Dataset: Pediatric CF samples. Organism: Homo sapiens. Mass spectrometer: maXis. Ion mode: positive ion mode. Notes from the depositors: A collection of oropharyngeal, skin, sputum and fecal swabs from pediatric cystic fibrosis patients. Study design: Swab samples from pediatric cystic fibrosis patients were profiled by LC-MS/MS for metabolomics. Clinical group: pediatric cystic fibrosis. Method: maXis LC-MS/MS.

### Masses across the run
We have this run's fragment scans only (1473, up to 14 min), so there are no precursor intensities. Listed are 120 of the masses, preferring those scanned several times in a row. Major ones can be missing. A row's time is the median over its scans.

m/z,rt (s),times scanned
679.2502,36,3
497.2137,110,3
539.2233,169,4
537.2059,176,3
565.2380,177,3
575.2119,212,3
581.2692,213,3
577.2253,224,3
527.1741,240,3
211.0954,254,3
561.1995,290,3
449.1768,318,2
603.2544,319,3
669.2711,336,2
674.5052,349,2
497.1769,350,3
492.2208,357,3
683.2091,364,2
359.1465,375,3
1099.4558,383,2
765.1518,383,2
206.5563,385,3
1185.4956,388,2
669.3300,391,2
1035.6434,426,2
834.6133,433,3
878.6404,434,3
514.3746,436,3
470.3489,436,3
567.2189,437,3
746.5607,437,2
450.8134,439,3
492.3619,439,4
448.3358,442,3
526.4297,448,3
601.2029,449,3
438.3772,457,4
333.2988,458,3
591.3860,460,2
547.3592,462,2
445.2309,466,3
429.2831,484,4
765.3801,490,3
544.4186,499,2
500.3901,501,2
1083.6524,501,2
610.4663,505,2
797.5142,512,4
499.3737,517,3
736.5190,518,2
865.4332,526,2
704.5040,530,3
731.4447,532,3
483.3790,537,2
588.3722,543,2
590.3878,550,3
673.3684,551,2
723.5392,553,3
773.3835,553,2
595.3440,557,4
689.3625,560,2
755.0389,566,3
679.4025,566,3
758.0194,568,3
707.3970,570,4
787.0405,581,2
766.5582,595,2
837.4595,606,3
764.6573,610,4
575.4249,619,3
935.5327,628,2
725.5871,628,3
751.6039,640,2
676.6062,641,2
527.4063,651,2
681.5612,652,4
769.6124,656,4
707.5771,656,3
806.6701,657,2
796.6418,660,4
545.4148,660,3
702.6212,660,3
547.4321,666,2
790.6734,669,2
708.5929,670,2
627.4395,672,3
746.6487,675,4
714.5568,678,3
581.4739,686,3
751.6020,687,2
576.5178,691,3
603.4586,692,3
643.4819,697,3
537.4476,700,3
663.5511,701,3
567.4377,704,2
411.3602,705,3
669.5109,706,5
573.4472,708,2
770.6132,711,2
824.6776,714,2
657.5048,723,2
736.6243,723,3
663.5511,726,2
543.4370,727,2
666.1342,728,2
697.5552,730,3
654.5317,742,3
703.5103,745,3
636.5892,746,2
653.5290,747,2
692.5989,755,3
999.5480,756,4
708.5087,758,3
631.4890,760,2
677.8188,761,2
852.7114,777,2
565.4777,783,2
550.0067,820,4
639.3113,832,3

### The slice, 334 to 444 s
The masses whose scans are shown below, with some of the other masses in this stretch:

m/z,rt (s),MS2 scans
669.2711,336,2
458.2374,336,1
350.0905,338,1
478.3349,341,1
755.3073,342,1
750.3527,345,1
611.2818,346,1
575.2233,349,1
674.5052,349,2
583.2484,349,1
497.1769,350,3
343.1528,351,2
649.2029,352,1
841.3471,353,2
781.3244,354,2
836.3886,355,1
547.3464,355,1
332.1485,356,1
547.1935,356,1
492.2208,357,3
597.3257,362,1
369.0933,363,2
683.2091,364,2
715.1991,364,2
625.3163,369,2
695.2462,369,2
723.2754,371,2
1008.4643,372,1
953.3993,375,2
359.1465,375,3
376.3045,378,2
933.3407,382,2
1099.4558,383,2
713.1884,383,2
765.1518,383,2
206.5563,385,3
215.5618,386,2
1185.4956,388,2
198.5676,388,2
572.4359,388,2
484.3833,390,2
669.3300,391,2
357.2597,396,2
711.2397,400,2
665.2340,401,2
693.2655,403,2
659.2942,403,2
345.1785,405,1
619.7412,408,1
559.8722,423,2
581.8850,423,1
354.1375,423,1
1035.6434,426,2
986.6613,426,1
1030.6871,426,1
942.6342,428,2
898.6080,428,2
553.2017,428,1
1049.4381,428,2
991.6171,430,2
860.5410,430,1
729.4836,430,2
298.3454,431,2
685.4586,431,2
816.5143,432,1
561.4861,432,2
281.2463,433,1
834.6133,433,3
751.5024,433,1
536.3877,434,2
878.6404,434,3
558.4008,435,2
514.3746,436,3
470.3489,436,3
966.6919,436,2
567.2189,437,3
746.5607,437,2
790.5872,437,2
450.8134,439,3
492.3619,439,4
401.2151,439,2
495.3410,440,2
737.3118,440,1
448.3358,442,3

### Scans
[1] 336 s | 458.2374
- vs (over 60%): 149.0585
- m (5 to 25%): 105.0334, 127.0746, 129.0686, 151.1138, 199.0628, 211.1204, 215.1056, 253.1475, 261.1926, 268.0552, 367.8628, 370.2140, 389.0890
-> Ion formula probably C22H36NO9+. Estimated probability 0.54.
Peaks: 215.1056: C14H15O2+ | 149.0585: C9H9O2+ | 129.0686: C10H9+ | 127.0746: C7H11O2+ | 105.0334: C7H5O+

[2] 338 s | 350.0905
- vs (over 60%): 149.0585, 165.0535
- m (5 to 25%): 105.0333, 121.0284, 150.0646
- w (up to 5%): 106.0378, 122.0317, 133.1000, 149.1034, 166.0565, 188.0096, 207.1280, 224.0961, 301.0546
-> No confident formula. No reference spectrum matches.

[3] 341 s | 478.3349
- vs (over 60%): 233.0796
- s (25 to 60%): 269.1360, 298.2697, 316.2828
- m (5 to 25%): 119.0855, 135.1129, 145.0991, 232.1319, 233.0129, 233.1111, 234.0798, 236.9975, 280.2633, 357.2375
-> Ion formula probably C24H48NO8+. Estimated probability 0.57.
Peaks: 316.2828: C18H38NO3+ | 280.2633: C18H34NO+ | 233.0796: C13H13O4+ | 232.1319: C14H18NO2+ | 119.0855: C9H11+

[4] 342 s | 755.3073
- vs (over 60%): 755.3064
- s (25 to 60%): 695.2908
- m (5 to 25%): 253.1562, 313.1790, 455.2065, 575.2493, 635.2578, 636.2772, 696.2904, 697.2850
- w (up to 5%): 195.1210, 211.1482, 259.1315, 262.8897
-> Ion formula probably C34H52NaO17+. Estimated probability 0.67.
Peaks: 755.3064: precursor | 695.2908: C34H47O15+ | 636.2772: C32H44O13+• | 575.2493: C21H44NaO16+ | 455.2065: C17H36NaO12+ | 313.1790: C20H25O3+ | 259.1315: C16H19O3+ | 253.1562: C16H22NaO+ | 211.1482: C16H19+

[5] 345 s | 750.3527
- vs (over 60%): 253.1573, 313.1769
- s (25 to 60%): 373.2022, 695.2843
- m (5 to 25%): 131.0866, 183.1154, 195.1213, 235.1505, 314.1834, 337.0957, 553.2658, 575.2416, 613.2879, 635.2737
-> Ion formula probably C34H56NO17+. This ion alone may not settle the call. Estimated probability 0.74.
Peaks: 635.2737: C28H45NO15+• | 613.2879: C33H43NO10+• | 373.2022: C25H27NO2+• | 337.0957: C9H21O13+ | 253.1573: C18H21O+ | 195.1213: C8H19O5+ | 183.1154: C14H15+

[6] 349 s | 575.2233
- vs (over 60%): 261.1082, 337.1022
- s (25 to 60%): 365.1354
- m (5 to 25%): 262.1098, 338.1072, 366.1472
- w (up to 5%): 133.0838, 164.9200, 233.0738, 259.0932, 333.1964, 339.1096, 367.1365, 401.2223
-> Ion formula probably C31H36NaO9+. Estimated probability 0.60.
Peaks: 337.1022: C18H18NaO5+ | 261.1082: C13H18NaO4+

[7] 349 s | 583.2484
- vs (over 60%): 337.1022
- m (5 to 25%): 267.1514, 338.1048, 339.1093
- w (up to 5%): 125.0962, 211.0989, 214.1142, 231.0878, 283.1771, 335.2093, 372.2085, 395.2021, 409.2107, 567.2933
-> Ion formula probably C30H40NaO10+. This scan alone may not settle the call. Estimated probability 0.79.
Peaks: 337.1022: C18H18NaO5+

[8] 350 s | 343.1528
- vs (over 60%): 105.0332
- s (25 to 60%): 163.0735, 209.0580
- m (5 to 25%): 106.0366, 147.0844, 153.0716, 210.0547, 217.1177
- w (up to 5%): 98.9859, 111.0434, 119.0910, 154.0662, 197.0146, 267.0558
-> Tentatively Di(propylene glycol) dibenzoate, CC(COCC(C)OC(=O)c1ccccc1)OC(=O)c1ccccc1 or a related isomer (C20H22O5, [M+H]+). Estimated probability 0.57.
Structure candidates for C20H22O5 [M+H]+, most likely first: Di(propylene glycol) dibenzoate, CC(COCC(C)OC(=O)c1ccccc1)OC(=O)c1ccccc1 34% | 2-(2-benzoyloxypropoxy)propyl benzoate, CC(COC(=O)c1ccccc1)OCC(C)OC(=O)c1ccccc1 7% | something else 59%
Peaks: 209.0580: C14H9O2+ | 111.0434: C6H7O2+ | 105.0332: C7H5O+

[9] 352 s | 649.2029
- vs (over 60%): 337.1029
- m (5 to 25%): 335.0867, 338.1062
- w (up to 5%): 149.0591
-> Ranked ion formulas (unconfirmed): C36H34NaO10+ 0.40. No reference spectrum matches.

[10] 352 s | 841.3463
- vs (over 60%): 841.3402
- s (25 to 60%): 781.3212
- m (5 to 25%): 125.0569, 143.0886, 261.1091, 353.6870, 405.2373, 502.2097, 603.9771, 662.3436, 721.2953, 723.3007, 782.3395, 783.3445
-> Ion formula probably C38H58NaO19+. This scan alone may not settle the call.

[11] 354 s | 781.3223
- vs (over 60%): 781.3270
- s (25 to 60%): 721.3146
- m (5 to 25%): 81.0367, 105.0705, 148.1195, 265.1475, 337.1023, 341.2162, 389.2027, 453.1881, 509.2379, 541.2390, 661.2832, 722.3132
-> Ion formula probably C36H54NaO17+. This scan alone may not settle the call.

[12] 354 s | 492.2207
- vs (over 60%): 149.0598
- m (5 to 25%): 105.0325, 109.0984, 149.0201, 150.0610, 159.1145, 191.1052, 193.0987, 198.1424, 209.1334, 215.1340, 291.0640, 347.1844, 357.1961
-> C25H34NO9+; most likely C25H30O9 as [M+NH4]+. No structure assigned. This scan alone may not settle the call. Estimated probability 0.89.
Peaks: 347.1844: C20H27O5+ | 191.1052: C12H15O2+ | 149.0598: C9H9O2+ | 105.0325: C7H5O+

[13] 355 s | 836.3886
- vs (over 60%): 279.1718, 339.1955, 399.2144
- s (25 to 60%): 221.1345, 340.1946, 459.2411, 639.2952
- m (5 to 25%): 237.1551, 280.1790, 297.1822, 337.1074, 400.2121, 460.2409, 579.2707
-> Ion formula probably C38H62NO19+. This ion alone may not settle the call. Estimated probability 0.77.
Peaks: 459.2411: C19H39O12+ | 400.2121: C23H30NO5+ | 399.2144: C24H31O5+ | 340.1946: C14H30NO8+ | 339.1955: C22H27O3+ | 337.1074: C20H17O5+

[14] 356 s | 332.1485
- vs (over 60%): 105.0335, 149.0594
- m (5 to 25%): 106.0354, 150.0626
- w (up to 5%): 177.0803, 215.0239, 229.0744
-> Diethylene glycol dibenzoate, O=C(OCCOCCOC(=O)c1ccccc1)c1ccccc1; C18H18O5, [M+NH4]+. No standard was run. Estimated probability 0.91. Class: Benzene and substituted derivatives. This scan alone may not settle the call.
Structure candidates for C18H18O5 [M+NH4]+, most likely first: Diethylene glycol dibenzoate, O=C(OCCOCCOC(=O)c1ccccc1)c1ccccc1 91% | something else 9%
Peaks: 149.0594: C9H9O2+ (piece *CCOC(=O)c1ccccc1) | 105.0335: C7H5O+ benzoyl

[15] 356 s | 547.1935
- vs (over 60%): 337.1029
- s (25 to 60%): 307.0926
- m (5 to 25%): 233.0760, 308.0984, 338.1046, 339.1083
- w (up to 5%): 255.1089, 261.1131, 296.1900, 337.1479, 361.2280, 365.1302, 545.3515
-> Ranked ion formulas (unconfirmed): C23H35N2O11S+ 0.11. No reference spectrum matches.

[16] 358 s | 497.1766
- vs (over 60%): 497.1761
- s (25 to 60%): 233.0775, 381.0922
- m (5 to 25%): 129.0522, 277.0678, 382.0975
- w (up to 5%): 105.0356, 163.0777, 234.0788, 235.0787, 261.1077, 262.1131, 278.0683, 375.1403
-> C25H30NaO9+; most likely C25H30O9 as [M+Na]+. No structure assigned. Estimated probability 0.89. Class: Benzene and substituted derivatives.
Peaks: 497.1761: precursor | 381.0922: C19H18NaO7+ | 375.1403: C18H24NaO7+ | 277.0678: C12H14NaO6+ | 261.1077: C13H18NaO4+ | 233.0775: C11H14NaO4+ | 129.0522: C4H10NaO3+

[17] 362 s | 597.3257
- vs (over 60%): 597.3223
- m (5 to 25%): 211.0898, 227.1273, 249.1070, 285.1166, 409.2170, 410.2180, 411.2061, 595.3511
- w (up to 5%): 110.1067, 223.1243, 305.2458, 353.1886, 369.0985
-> Ion formula probably C29H50NaO11+. This scan alone may not settle the call.

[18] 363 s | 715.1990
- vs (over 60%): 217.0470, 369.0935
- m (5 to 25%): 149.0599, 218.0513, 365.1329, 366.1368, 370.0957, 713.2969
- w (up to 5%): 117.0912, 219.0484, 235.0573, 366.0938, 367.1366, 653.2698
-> Ion formula probably C36H36NaO14+. This scan alone may not settle the call. Estimated probability 0.76.
Peaks: 369.0935: C18H18NaO7+ | 217.0470: C10H10NaO4+ | 149.0599: C9H9O2+

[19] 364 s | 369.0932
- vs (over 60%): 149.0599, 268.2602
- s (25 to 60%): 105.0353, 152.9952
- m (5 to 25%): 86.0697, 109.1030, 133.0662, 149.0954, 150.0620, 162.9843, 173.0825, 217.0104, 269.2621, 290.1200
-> Ion formula probably C18H18NaO7+. This scan alone may not settle the call. Much of the strong signal is not assigned to this ion.

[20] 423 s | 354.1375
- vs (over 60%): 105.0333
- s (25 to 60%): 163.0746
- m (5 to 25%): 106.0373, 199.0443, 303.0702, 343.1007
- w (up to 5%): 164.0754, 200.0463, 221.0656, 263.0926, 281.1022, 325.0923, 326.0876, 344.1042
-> Ranked ion formulas (unconfirmed): C13H24NO10+ 0.34. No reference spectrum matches.

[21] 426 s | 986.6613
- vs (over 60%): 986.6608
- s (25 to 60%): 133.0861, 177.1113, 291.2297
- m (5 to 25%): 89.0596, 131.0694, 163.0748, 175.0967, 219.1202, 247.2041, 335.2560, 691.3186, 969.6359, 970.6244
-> Ion formula probably C49H96NO18+. Estimated probability 0.55.
Peaks: 986.6608: precursor | 970.6244: C48H92NO18+ | 969.6359: C49H93O18+ | 335.2560: C21H35O3+ | 291.2297: C19H31O2+ | 247.2041: C17H27O+ | 177.1113: C8H17O4+ | 175.0967: C8H15O4+ | 163.0748: C10H11O2+ | 133.0861: C6H13O3+ | 131.0694: C6H11O3+ | 89.0596: C4H9O2+

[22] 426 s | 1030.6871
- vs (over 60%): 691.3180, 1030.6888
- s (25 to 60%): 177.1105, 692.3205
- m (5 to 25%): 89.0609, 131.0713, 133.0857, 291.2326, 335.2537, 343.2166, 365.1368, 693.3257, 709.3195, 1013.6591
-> Precursor loses NH3 to 1013.6591. By mass alone: 133.0857 C6H13O3+. Often a marker: 133.0857 (polyethylene glycol unit); isomers are possible. No confident formula. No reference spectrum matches.

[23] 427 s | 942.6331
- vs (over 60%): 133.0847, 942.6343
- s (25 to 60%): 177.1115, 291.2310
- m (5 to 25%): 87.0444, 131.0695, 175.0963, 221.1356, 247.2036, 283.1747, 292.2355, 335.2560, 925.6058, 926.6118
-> Ion formula probably C47H92NO17+. Estimated probability 0.51.
Structure candidates for C47H88O17 [M+NH4]+, most likely first: CCCCCCCCCc1ccc(OCCOCCOCCOCCOCCOCCOCCOCCOCCOCCOCCOCCOCCOCCOCCOCCO)cc1 37% | something else 63%
Peaks: 942.6343: precursor | 925.6058: C47H89O17+ | 335.2560: C21H35O3+ | 291.2310: C19H31O2+ | 283.1747: C12H27O7+ | 177.1115: C8H17O4+ | 175.0963: C8H15O4+ | 133.0847: C6H13O3+ | 131.0695: C6H11O3+ | 87.0444: C4H7O2+

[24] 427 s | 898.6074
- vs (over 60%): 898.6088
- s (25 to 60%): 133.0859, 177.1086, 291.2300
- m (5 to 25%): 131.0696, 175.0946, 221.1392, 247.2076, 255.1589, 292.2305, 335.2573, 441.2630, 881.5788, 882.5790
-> Ion formula probably C45H88NO16+. This scan alone may not settle the call. Estimated probability 0.74.
Peaks: 898.6088: precursor | 882.5790: C44H84NO16+ | 881.5788: C45H85O16+ | 441.2630: C27H37O5+ | 335.2573: C21H35O3+ | 291.2300: C19H31O2+ | 255.1589: C14H23O4+ | 221.1392: C13H19NO2+• | 133.0859: C6H13O3+ | 131.0696: C6H11O3+

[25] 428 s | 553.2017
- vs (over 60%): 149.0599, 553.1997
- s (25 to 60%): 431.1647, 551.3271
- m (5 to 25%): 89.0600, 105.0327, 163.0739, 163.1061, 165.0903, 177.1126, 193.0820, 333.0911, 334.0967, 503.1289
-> Ion formula probably C28H34NaO10+. This scan alone may not settle the call. Estimated probability 0.78.
Peaks: 553.1997: precursor | 431.1647: C21H28NaO8+ | 193.0820: C9H14NaO3+ | 177.1126: C8H17O4+ | 165.0903: C10H13O2+ | 149.0599: C9H9O2+ | 105.0327: C7H5O+ | 89.0600: C4H9O2+

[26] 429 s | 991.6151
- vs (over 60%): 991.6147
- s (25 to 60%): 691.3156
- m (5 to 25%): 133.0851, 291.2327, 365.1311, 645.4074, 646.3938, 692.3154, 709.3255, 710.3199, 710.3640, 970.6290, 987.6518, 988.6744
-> Ion formula probably C49H92NaO18+. This ion alone may not settle the call.

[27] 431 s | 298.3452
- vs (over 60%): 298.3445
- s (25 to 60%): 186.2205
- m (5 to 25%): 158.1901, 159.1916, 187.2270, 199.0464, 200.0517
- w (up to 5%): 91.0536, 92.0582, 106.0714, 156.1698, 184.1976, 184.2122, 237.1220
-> Ion formula probably C20H44N+. Estimated probability 0.76.
Peaks: 298.3445: precursor | 186.2205: C12H28N+ | 158.1901: C10H24N+

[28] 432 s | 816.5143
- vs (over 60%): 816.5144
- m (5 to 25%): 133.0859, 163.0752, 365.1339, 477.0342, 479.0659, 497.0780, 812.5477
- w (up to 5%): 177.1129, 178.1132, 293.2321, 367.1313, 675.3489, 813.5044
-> Ion formula probably C46H75NO9P+. This scan alone may not settle the call.

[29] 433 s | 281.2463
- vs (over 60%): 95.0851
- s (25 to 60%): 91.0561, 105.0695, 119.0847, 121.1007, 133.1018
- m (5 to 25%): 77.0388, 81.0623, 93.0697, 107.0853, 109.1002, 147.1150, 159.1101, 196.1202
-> The ion is C18H33O2+. This scan alone may not settle the call. Estimated probability 0.98.
Peaks: 121.1007: C9H13+ | 119.0847: C9H11+ | 109.1002: C8H13+ | 107.0853: C8H11+ | 105.0695: C8H9+ | 95.0851: C7H11+ | 93.0697: C7H9+ | 77.0388: C6H5+

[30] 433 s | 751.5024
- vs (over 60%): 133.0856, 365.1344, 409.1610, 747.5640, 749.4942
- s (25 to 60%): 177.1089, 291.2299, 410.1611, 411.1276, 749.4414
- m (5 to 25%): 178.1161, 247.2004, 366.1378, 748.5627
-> By mass alone: 133.0856 C6H13O3+. Often a marker: 133.0856 (polyethylene glycol unit); isomers are possible. No confident formula. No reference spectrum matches.

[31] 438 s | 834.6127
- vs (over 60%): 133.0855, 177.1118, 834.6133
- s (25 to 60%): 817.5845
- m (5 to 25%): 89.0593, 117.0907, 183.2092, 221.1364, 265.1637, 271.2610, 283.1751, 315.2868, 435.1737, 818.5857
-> Ion formula probably C41H88NO15+. Estimated probability 0.56.
Structure candidates for C41H84O15 [M+NH4]+, most likely first: CCCCCCCCCCCCCOCCOCCOCCOCCOCCOCCOCCOCCOCCOCCOCCOCCOCCOCCO 33% | CC(C)CCCCCCCCCCOCCOCCOCCOCCOCCOCCOCCOCCOCCOCCOCCOCCOCCOCCO 8% | something else 59%
Peaks: 834.6133: precursor | 817.5845: C41H85O15+ | 315.2868: C19H39O3+ | 283.1751: C12H27O7+ | 271.2610: C17H35O2+ | 265.1637: C12H25O6+ | 183.2092: C13H27+ | 177.1118: C8H17O4+ | 133.0855: C6H13O3+ | 117.0907: C6H13O2+ | 89.0593: C4H9O2+

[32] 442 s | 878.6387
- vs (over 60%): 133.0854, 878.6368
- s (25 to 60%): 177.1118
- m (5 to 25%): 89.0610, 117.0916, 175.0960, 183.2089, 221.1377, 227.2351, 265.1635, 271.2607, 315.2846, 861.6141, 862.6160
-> C43H92NO16+; most likely C43H88O16 as [M+NH4]+. No structure assigned. Estimated probability 0.71.
Structure candidates for C43H88O16 [M+NH4]+, most likely first: CCCCCCCCCCCCCOCCOCCOCCOCCOCCOCCOCCOCCOCCOCCOCCOCCOCCOCCOCCO 42% | CC(C)CCCCCCCCCCOCCOCCOCCOCCOCCOCCOCCOCCOCCOCCOCCOCCOCCOCCOCCO 7% | something else 51%
Peaks: 878.6368: precursor | 861.6141: C43H89O16+ | 265.1635: C12H25O6+ | 221.1377: C10H21O5+ | 177.1118: C8H17O4+ | 175.0960: C8H15O4+ | 133.0854: C6H13O3+ | 117.0916: C6H13O2+

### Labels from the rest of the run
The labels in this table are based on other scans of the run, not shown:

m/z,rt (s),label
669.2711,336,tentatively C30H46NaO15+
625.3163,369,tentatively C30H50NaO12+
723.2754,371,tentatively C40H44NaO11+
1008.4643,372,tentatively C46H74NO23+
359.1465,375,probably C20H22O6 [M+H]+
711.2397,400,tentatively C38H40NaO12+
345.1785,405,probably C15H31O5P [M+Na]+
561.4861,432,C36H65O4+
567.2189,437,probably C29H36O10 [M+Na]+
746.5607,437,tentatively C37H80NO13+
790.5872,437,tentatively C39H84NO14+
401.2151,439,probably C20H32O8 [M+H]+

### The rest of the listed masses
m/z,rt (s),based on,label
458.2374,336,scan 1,tentatively C22H36NO9+
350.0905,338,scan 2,unknown
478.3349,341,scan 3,tentatively C24H48NO8+
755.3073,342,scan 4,tentatively C34H52NaO17+
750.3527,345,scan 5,tentatively C34H56NO17+
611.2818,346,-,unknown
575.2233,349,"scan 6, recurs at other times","tentatively C31H36NaO9+ (perhaps background, or a peak's tail)"
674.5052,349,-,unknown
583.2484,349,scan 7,tentatively C30H40NaO10+
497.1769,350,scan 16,probably C25H30O9 [M+Na]+
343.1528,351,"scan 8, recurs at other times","tentatively Di(propylene glycol) dibenzoate or an isomer, C20H22O5 [M+H]+, usually a lab contaminant (perhaps background, or a peak's tail)"
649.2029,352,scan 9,unknown
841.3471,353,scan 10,tentatively C38H58NaO19+
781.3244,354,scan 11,tentatively C36H54NaO17+
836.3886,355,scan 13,tentatively C38H62NO19+
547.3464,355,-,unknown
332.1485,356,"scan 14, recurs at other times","likely Diethylene glycol dibenzoate, C18H18O5 [M+NH4]+, usually a lab contaminant (perhaps background, or a peak's tail)"
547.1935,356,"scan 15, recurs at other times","unknown (perhaps background, or a peak's tail)"
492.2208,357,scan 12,probably C25H30O9 [M+NH4]+
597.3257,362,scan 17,tentatively C29H50NaO11+
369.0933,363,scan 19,tentatively C18H18NaO7+ (the spectrum may be mixed)
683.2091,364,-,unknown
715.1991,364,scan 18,tentatively C36H36NaO14+
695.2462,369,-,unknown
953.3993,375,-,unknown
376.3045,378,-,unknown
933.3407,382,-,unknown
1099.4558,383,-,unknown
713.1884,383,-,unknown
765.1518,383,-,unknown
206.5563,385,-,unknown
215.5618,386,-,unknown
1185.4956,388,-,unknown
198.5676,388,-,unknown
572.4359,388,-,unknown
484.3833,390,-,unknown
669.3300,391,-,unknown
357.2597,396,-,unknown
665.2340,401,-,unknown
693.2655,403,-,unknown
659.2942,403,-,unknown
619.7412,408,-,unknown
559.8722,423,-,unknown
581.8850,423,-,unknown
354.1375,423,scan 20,unknown
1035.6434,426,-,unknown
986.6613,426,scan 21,tentatively C49H96NO18+
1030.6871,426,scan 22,unknown
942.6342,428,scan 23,tentatively C47H92NO17+
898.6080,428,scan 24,tentatively C45H88NO16+
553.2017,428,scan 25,tentatively C28H34NaO10+
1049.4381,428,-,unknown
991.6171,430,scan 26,tentatively C49H92NaO18+
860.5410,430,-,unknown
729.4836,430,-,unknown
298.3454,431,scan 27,tentatively C20H44N+
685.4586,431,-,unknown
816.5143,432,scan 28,tentatively C46H75NO9P+
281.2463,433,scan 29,probably C18H33O2+
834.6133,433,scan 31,tentatively C41H88NO15+
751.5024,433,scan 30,unknown
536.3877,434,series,"probably an ethoxylated polymer, in a series with steps of C2H4O"
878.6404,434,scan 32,probably C43H88O16 [M+NH4]+
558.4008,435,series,"probably an ethoxylated polymer, in a series with steps of C2H4O"
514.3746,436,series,"probably an ethoxylated polymer, in a series with steps of C2H4O"
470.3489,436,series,"probably an ethoxylated polymer, in a series with steps of C2H4O"
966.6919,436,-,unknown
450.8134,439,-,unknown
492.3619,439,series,"probably an ethoxylated polymer, in a series with steps of C2H4O"
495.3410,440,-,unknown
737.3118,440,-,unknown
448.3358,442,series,"probably an ethoxylated polymer, in a series with steps of C2H4O"